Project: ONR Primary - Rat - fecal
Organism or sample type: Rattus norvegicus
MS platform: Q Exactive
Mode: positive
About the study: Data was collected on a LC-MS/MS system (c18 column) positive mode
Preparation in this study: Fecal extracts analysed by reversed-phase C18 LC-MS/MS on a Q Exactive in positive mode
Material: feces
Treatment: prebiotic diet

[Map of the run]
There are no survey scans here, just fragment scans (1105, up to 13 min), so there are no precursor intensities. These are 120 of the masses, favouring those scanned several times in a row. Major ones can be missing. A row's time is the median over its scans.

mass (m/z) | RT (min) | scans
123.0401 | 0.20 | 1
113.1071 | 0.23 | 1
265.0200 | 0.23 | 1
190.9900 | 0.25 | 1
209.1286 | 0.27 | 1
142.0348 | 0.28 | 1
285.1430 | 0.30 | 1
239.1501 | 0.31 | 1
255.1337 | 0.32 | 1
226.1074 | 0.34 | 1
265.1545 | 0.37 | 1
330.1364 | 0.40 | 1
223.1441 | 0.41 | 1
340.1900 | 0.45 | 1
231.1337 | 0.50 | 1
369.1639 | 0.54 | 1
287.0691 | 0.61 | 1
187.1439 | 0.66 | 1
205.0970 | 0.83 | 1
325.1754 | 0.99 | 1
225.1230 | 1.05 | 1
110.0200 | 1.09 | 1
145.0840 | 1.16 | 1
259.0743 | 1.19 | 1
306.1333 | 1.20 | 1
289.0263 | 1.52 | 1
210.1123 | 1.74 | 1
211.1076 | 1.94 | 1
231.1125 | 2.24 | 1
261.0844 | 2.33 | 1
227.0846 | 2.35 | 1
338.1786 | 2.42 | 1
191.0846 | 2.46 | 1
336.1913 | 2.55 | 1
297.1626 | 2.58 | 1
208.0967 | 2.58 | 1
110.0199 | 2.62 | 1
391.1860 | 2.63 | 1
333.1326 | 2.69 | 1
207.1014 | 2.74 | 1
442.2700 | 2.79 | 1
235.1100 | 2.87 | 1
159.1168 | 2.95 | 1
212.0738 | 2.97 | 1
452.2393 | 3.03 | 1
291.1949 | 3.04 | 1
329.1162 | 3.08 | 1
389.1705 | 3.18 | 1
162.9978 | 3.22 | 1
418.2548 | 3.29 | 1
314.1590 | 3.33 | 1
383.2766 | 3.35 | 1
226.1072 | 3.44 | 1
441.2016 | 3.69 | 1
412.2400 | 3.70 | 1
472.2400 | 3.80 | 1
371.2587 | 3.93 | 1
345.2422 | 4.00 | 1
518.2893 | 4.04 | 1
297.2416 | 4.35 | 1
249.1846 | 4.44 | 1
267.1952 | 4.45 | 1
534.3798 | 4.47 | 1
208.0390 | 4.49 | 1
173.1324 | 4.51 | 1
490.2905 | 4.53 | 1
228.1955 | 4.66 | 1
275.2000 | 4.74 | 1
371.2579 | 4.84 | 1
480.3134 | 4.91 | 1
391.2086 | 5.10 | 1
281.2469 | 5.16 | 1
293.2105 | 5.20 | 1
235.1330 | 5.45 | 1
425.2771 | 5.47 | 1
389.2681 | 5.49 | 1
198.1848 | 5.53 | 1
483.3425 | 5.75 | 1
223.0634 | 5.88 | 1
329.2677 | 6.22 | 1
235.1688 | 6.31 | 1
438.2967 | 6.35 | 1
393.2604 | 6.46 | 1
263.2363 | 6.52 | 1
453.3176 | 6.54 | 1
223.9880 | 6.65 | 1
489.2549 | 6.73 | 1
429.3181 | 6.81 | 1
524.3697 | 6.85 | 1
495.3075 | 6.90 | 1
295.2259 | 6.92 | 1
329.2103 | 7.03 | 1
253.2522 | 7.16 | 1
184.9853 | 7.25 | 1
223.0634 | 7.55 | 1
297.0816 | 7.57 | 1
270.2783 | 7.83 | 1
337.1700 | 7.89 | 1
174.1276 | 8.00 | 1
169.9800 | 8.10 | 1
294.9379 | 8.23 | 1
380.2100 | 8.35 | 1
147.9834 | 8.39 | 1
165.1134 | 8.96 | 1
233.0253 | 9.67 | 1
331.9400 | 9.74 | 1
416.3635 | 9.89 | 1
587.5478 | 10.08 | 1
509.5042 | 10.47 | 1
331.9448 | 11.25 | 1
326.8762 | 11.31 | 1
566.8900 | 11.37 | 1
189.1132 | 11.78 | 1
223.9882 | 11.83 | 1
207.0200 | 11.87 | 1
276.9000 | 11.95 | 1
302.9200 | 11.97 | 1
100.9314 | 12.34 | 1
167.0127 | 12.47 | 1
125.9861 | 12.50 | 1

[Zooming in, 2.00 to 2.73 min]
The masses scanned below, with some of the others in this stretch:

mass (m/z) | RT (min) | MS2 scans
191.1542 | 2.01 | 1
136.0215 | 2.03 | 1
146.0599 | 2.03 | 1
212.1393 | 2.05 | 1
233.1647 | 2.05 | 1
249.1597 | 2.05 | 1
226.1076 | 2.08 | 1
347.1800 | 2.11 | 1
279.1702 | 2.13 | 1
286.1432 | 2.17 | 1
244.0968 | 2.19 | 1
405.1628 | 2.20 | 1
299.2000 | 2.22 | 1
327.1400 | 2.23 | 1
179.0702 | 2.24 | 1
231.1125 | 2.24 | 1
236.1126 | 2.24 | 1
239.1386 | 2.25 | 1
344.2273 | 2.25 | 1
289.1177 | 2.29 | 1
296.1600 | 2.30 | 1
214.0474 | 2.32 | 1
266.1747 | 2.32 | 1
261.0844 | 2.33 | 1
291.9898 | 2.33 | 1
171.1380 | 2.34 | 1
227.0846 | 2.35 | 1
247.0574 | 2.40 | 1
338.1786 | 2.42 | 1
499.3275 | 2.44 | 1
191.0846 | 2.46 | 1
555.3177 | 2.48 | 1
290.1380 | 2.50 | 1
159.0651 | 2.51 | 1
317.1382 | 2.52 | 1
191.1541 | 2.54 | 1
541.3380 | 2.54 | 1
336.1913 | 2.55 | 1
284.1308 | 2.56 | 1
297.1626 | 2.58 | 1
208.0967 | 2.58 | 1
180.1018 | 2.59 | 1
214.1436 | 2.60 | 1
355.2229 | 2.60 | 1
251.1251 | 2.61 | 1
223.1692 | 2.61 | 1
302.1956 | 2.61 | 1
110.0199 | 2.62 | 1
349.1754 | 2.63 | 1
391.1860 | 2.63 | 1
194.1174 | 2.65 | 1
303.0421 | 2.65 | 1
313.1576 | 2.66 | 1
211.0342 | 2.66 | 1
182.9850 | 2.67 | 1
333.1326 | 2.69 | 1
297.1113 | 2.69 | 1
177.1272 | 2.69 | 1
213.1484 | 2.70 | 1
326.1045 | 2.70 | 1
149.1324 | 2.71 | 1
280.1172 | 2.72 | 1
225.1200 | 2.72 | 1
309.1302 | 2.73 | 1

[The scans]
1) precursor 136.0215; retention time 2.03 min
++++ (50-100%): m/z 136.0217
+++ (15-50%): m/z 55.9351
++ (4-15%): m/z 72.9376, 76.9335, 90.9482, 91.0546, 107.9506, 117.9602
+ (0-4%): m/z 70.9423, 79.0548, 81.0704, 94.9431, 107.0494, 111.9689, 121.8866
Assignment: Likely inorganic or metal-containing ion. Confidence 0.80.

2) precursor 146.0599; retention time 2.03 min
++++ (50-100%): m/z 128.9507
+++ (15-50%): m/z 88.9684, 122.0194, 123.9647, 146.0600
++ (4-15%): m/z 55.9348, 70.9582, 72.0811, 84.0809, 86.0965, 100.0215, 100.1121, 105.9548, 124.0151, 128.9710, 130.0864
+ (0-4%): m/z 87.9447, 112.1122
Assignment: Ion formula C9H8NO+; adduct and structure open. Much of the strong signal is not assigned to this ion.

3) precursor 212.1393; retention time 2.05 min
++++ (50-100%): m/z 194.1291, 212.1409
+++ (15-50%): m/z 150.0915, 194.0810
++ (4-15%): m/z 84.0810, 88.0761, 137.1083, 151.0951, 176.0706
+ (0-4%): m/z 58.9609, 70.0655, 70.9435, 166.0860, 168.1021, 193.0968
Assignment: Tentative composition C10H18N3O2+. Confidence 0.83.
Annotated peaks: m/z 70.0655 C4H8N+; m/z 84.0810 C5H10N+; m/z 88.0761 C4H10NO+; m/z 137.1083 C8H13N2+ loss of C2H5NO2; m/z 150.0915 C9H12NO+ loss of CH6N2O; m/z 166.0860 C9H12NO2+ loss of CH6N2; m/z 168.1021 C9H14NO2+ loss of CH4N2; m/z 194.1291 C10H16N3O+ loss of H2O; m/z 212.1409 precursor

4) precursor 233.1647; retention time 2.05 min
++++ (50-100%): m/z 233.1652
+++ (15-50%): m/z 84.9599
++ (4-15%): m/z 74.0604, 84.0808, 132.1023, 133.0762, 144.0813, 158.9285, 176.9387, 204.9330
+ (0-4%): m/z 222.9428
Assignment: Tentative composition C14H21N2O+. Another ion of the same compound would help confirm this.

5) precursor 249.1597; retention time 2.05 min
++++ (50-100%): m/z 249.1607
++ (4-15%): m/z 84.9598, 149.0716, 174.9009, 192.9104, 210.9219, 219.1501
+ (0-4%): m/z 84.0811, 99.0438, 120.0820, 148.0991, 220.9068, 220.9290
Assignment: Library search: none. No formula scored well. Losses from the precursor: CH2O to 219.1501. Small ions: 84.0811 C5H10N+. Possible markers: 84.0811 (lysine or pipecolate immonium).

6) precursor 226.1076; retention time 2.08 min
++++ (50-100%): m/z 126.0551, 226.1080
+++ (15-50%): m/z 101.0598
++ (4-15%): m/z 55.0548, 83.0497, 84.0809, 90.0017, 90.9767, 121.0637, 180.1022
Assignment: Likely formula C11H15NO4 ([M+H]+, ion C11H16NO4+). Confidence 0.90.
Possible structures for C11H15NO4 [M+H]+ (probability): 5-(3-hydroxy-2-methyl-4-oxo-1-pyridinyl)pentanoic acid, Cc1c(O)c(=O)ccn1CCCCC(=O)O 16%; Cc1cc(O)cc(=O)n1CCCCC(=O)O (in silico) 6%; none of these 78%
Annotated peaks: m/z 55.0548 C4H7+; m/z 83.0497 C5H7O+; m/z 84.0809 C5H10N+; m/z 101.0598 C5H9O2+; m/z 126.0551 C6H8NO2+; m/z 180.1022 C10H14NO2+ loss of CH2O2; m/z 226.1080 precursor

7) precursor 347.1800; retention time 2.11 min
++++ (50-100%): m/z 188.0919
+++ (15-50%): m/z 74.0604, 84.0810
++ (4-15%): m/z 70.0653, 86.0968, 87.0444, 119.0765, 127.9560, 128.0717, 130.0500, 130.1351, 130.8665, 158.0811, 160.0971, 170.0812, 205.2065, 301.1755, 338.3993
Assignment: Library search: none. Ranked ion formulas (unconfirmed): C15H27N2O7+, score 0.66. The first would be C15H26N2O7 as [M+H]+. Under C15H27N2O7+: peaks explained: 301.1755 C14H25N2O5+, 188.0919 C8H14NO4+, 170.0812 C8H12NO3+, 160.0971 C7H14NO3+, 158.0811 C7H12NO3+, 130.0500 C5H8NO3+, 87.0444 C4H7O2+, 86.0968 C5H12N+, 84.0810 C5H10N+, 74.0604 C3H8NO+, 70.0653 C4H8N+. Losses from the precursor: CH2O2 to 301.1755.

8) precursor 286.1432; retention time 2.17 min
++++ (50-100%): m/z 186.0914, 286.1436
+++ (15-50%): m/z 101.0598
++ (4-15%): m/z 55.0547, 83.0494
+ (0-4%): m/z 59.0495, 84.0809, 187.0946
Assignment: Ion formula C17H20NO3+; adduct and structure open. Confidence 1.00.
Annotated peaks: m/z 55.0547 C4H7+; m/z 83.0494 C5H7O+; m/z 101.0598 C5H9O2+; m/z 186.0914 C12H12NO+; m/z 286.1436 precursor

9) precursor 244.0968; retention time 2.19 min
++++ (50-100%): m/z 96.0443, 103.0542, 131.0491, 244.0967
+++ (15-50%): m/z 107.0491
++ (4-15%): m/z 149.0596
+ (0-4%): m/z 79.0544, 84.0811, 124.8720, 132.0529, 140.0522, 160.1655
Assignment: Ion formula C14H14NO3+; adduct and structure open. Confidence 0.94.
Annotated peaks: m/z 96.0443 C5H6NO+; m/z 103.0542 C8H7+; m/z 107.0491 C7H7O+; m/z 131.0491 C9H7O+; m/z 149.0596 C9H9O2+ loss of C5H5NO; m/z 244.0967 precursor

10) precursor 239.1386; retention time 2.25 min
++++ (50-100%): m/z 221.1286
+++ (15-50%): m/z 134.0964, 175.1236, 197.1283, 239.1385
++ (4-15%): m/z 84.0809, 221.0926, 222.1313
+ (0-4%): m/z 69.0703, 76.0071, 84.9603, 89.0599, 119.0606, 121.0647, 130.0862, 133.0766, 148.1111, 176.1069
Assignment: Ion formula C12H19N2O3+; adduct and structure open. Confidence 0.99.
Annotated peaks: m/z 84.0809 C5H10N+; m/z 134.0964 C9H12N+; m/z 175.1236 C11H15N2+ loss of CH2O2 + H2O; m/z 197.1283 C10H17N2O2+ loss of C2H2O; m/z 221.1286 C12H17N2O2+ loss of H2O; m/z 239.1385 precursor

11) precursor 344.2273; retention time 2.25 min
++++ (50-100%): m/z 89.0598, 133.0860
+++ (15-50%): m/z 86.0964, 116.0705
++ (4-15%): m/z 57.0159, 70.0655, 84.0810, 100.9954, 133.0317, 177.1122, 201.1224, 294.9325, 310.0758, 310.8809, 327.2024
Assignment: Ion formula C14H34NO8+; adduct and structure open. Confidence 1.00.
Annotated peaks: m/z 89.0598 C4H9O2+; m/z 133.0860 C6H13O3+; m/z 177.1122 C8H17O4+; m/z 327.2024 C14H31O8+ loss of NH3

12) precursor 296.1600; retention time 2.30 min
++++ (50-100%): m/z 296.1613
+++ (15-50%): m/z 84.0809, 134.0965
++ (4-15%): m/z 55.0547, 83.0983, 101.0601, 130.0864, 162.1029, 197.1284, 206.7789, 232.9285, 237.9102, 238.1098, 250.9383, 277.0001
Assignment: Tentative composition C14H22N3O4+. Confidence 0.65.
Annotated peaks: m/z 55.0547 C4H7+; m/z 84.0809 C5H10N+; m/z 101.0601 C5H9O2+; m/z 130.0864 C6H12NO2+; m/z 134.0965 C9H12N+; m/z 162.1029 C9H12N3+; m/z 197.1284 C10H17N2O2+ loss of C4H5NO2; m/z 296.1613 precursor

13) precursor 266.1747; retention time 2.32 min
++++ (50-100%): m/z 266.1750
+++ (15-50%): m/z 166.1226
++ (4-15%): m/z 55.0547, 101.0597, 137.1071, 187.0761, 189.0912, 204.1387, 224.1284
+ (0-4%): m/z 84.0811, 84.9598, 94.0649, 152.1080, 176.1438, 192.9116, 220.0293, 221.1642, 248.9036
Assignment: Ion formula C15H24NO3+; adduct and structure open. Confidence 0.99.
Annotated peaks: m/z 55.0547 C4H7+; m/z 84.0811 C5H10N+; m/z 94.0649 C6H8N+; m/z 101.0597 C5H9O2+; m/z 152.1080 C9H14NO+; m/z 166.1226 C10H16NO+; m/z 176.1438 C12H18N+ loss of C3H6O3; m/z 189.0912 C12H13O2+; m/z 204.1387 C13H18NO+ loss of C2H6O2; m/z 224.1284 C12H18NO3+ loss of C3H6; m/z 266.1750 precursor

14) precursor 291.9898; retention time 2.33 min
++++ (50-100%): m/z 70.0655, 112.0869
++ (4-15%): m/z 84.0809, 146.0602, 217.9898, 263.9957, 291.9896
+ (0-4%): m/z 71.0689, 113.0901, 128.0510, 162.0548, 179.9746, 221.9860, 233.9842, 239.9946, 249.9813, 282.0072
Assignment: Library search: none. No formula scored well. Losses from the precursor: CO to 263.9957. Small ions: 84.0809 C5H10N+, 70.0655 C4H8N+. Possible markers: 70.0655 (proline immonium).

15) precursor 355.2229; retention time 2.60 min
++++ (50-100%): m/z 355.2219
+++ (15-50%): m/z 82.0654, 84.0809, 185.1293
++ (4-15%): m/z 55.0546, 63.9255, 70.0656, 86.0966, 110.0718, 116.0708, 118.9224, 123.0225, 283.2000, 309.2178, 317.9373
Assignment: Likely formula C18H30N2O5 ([M+H]+, ion C18H31N2O5+). A better scan would help confirm this. Confidence 0.72.
Annotated peaks: m/z 55.0546 C4H7+; m/z 70.0656 C4H8N+; m/z 82.0654 C5H8N+; m/z 84.0809 C5H10N+; m/z 86.0966 C5H12N+; m/z 116.0708 C5H10NO2+; m/z 185.1293 C9H17N2O2+; m/z 309.2178 C17H29N2O3+ loss of CH2O2; m/z 355.2219 precursor

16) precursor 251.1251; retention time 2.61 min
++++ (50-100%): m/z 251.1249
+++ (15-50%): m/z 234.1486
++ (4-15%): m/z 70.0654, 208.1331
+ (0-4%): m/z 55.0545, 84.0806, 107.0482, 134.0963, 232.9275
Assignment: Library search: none. No formula scored well. Small ions: 134.0963 C9H12N+, 70.0654 C4H8N+. Possible markers: 70.0654 (proline immonium).

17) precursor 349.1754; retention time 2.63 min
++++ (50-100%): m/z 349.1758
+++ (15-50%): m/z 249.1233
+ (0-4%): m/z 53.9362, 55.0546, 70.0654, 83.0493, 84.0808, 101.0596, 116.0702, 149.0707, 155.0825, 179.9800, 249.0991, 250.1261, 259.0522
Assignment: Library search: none. Ranked ion formulas (unconfirmed): C18H25N2O5+, score 0.70. The first would be C18H24N2O5 as [M+H]+. Under C18H25N2O5+: fragments: 249.1233 C13H17N2O3+, 149.0707 C8H9N2O+, 101.0596 C5H9O2+, 84.0808 C5H10N+, 83.0493 C5H7O+, 55.0546 C4H7+.

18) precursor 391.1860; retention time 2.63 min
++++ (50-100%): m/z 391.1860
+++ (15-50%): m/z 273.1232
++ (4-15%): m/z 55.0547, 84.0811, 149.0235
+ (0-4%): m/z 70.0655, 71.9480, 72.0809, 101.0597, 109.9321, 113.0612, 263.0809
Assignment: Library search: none. Ranked ion formulas (unconfirmed): C20H27N2O6+, score 0.59. Under C20H27N2O6+: assigned product ions: 273.1232 C15H17N2O3+, 149.0235 C8H5O3+, 101.0597 C5H9O2+, 84.0811 C5H10N+, 72.0809 C4H10N+, 70.0655 C4H8N+, 55.0547 C4H7+.

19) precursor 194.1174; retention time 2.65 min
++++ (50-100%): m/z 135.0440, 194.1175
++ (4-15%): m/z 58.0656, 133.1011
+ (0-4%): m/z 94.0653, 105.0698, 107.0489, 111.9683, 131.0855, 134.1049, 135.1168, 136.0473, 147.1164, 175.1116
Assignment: Tentatively (4-carboxyphenyl)methyl-trimethylazanium, C[N+](C)(C)Cc1ccc(C(=O)O)cc1 or a related isomer (C11H16NO2, [M]+). Confidence 0.52.
Possible structures for C11H16NO2 [M]+ (probability): (4-carboxyphenyl)methyl-trimethylazanium, C[N+](C)(C)Cc1ccc(C(=O)O)cc1 47%; (3-carboxyphenyl)methyl-trimethylazanium, C[N+](C)(C)Cc1cccc(C(=O)O)c1 6%; none of these 47%
Annotated peaks: m/z 58.0656 C3H8N+; m/z 107.0489 C7H7O+ loss of C4H9NO; m/z 133.1011 C10H13+ loss of CH3NO2; m/z 135.0440 C8H7O2+ loss of C3H9N; m/z 135.1168 C10H15+ loss of CHNO2; m/z 194.1175 precursor

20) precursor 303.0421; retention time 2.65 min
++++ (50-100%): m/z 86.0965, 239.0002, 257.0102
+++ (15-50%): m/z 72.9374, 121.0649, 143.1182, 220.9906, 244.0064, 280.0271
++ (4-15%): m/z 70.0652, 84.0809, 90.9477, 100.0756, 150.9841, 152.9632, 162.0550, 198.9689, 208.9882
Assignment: Probably not a sample metabolite as such: iron adduct ion, FeC13H15N2O3+. Confidence 0.80.

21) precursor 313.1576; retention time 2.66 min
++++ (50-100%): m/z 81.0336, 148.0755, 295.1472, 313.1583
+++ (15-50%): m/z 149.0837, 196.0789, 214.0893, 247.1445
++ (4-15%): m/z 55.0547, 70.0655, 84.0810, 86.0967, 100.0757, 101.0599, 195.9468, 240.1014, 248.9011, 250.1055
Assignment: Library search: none. Ranked ion formulas (unconfirmed): C15H25N2O3S+, score 0.86. The first would be C15H24N2O3S as [M+H]+. Under C15H25N2O3S+: fragments: 295.1472 C15H23N2O2S+, 247.1445 C14H19N2O2+, 214.0893 C10H16NO2S+, 196.0789 C10H14NOS+, 148.0755 C9H10NO+, 101.0599 C5H9O2+, 100.0757 C5H10NO+, 86.0967 C5H12N+, 84.0810 C5H10N+, 81.0336 C5H5O+, 70.0655 C4H8N+, 55.0547 C4H7+. Losses from the precursor: H2O to 295.1472.

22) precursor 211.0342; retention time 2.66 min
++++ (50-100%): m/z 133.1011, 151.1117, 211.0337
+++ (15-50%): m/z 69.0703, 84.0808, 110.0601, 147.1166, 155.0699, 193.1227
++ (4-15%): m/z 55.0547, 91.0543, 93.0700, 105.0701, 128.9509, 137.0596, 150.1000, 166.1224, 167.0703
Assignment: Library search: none. No formula scored well.

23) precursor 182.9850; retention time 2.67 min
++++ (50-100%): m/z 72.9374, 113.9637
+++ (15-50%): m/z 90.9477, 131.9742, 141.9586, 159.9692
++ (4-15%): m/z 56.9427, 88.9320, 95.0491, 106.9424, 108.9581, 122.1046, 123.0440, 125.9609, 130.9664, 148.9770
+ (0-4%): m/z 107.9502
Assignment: Likely inorganic or metal-containing ion. Confidence 0.80.

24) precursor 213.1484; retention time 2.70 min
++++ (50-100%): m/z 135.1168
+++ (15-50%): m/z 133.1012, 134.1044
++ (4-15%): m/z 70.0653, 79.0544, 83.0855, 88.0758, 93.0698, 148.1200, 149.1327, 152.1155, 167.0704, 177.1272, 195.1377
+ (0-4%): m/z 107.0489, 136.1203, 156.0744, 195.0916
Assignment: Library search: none. No formula scored well. Small ions: 149.1327 C11H17+, 135.1168 C10H15+, 93.0698 C7H9+, 83.0855 C6H11+, 79.0544 C6H7+.

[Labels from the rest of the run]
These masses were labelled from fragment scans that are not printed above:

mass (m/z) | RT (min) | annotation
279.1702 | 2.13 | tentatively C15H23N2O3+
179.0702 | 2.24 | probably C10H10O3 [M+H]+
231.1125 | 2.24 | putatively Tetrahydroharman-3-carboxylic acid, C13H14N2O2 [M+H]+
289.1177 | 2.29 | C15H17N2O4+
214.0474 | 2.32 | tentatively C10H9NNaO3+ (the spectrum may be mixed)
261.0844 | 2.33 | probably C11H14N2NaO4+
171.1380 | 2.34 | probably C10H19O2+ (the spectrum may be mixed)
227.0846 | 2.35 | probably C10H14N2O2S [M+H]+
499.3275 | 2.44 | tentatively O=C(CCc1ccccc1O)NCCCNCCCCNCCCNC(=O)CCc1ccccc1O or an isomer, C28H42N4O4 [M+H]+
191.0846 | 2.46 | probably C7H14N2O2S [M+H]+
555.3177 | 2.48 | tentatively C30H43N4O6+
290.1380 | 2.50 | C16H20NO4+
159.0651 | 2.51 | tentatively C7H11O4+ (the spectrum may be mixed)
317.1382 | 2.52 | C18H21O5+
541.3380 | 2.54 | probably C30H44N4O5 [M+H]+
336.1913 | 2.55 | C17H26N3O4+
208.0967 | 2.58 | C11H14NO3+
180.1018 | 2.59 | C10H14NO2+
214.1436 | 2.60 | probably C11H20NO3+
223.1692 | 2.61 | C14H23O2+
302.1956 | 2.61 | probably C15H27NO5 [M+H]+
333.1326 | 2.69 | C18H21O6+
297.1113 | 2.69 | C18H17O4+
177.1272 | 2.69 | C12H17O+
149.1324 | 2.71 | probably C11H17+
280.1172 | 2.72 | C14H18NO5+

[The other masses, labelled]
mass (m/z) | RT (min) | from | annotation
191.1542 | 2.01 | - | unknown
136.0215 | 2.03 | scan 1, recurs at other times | probably an inorganic or metal-containing ion (perhaps background, or a peak's tail)
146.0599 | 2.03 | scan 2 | probably C9H8NO+ (the spectrum may be mixed)
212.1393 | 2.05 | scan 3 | tentatively C10H18N3O2+
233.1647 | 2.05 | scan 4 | tentatively C14H21N2O+
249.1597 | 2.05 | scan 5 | unknown
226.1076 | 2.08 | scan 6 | probably C11H15NO4 [M+H]+
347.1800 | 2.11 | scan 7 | unknown
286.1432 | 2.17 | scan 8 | C17H20NO3+
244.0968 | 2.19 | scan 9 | C14H14NO3+
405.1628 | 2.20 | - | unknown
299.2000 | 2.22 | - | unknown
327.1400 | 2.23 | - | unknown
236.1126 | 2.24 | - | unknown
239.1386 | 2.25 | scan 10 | C12H19N2O3+
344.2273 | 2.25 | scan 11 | C14H34NO8+
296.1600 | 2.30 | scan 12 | tentatively C14H22N3O4+
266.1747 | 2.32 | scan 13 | C15H24NO3+
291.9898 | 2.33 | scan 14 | unknown
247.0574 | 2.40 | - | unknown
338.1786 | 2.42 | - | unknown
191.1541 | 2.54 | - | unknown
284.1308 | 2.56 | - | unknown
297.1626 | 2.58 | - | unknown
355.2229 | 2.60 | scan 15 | probably C18H30N2O5 [M+H]+
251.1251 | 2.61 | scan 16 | unknown
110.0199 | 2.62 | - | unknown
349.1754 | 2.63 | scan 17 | unknown
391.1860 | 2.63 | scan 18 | unknown
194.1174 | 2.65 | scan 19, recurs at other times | tentatively (4-carboxyphenyl)methyl-trimethylazanium or an isomer, C11H16NO2 [M]+, usually a lab contaminant (perhaps background, or a peak's tail)
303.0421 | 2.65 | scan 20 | probably an iron adduct ion
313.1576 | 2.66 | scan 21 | unknown
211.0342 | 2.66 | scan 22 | unknown
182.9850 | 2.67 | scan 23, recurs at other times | probably an inorganic or metal-containing ion (perhaps background, or a peak's tail)
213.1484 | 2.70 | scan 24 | unknown
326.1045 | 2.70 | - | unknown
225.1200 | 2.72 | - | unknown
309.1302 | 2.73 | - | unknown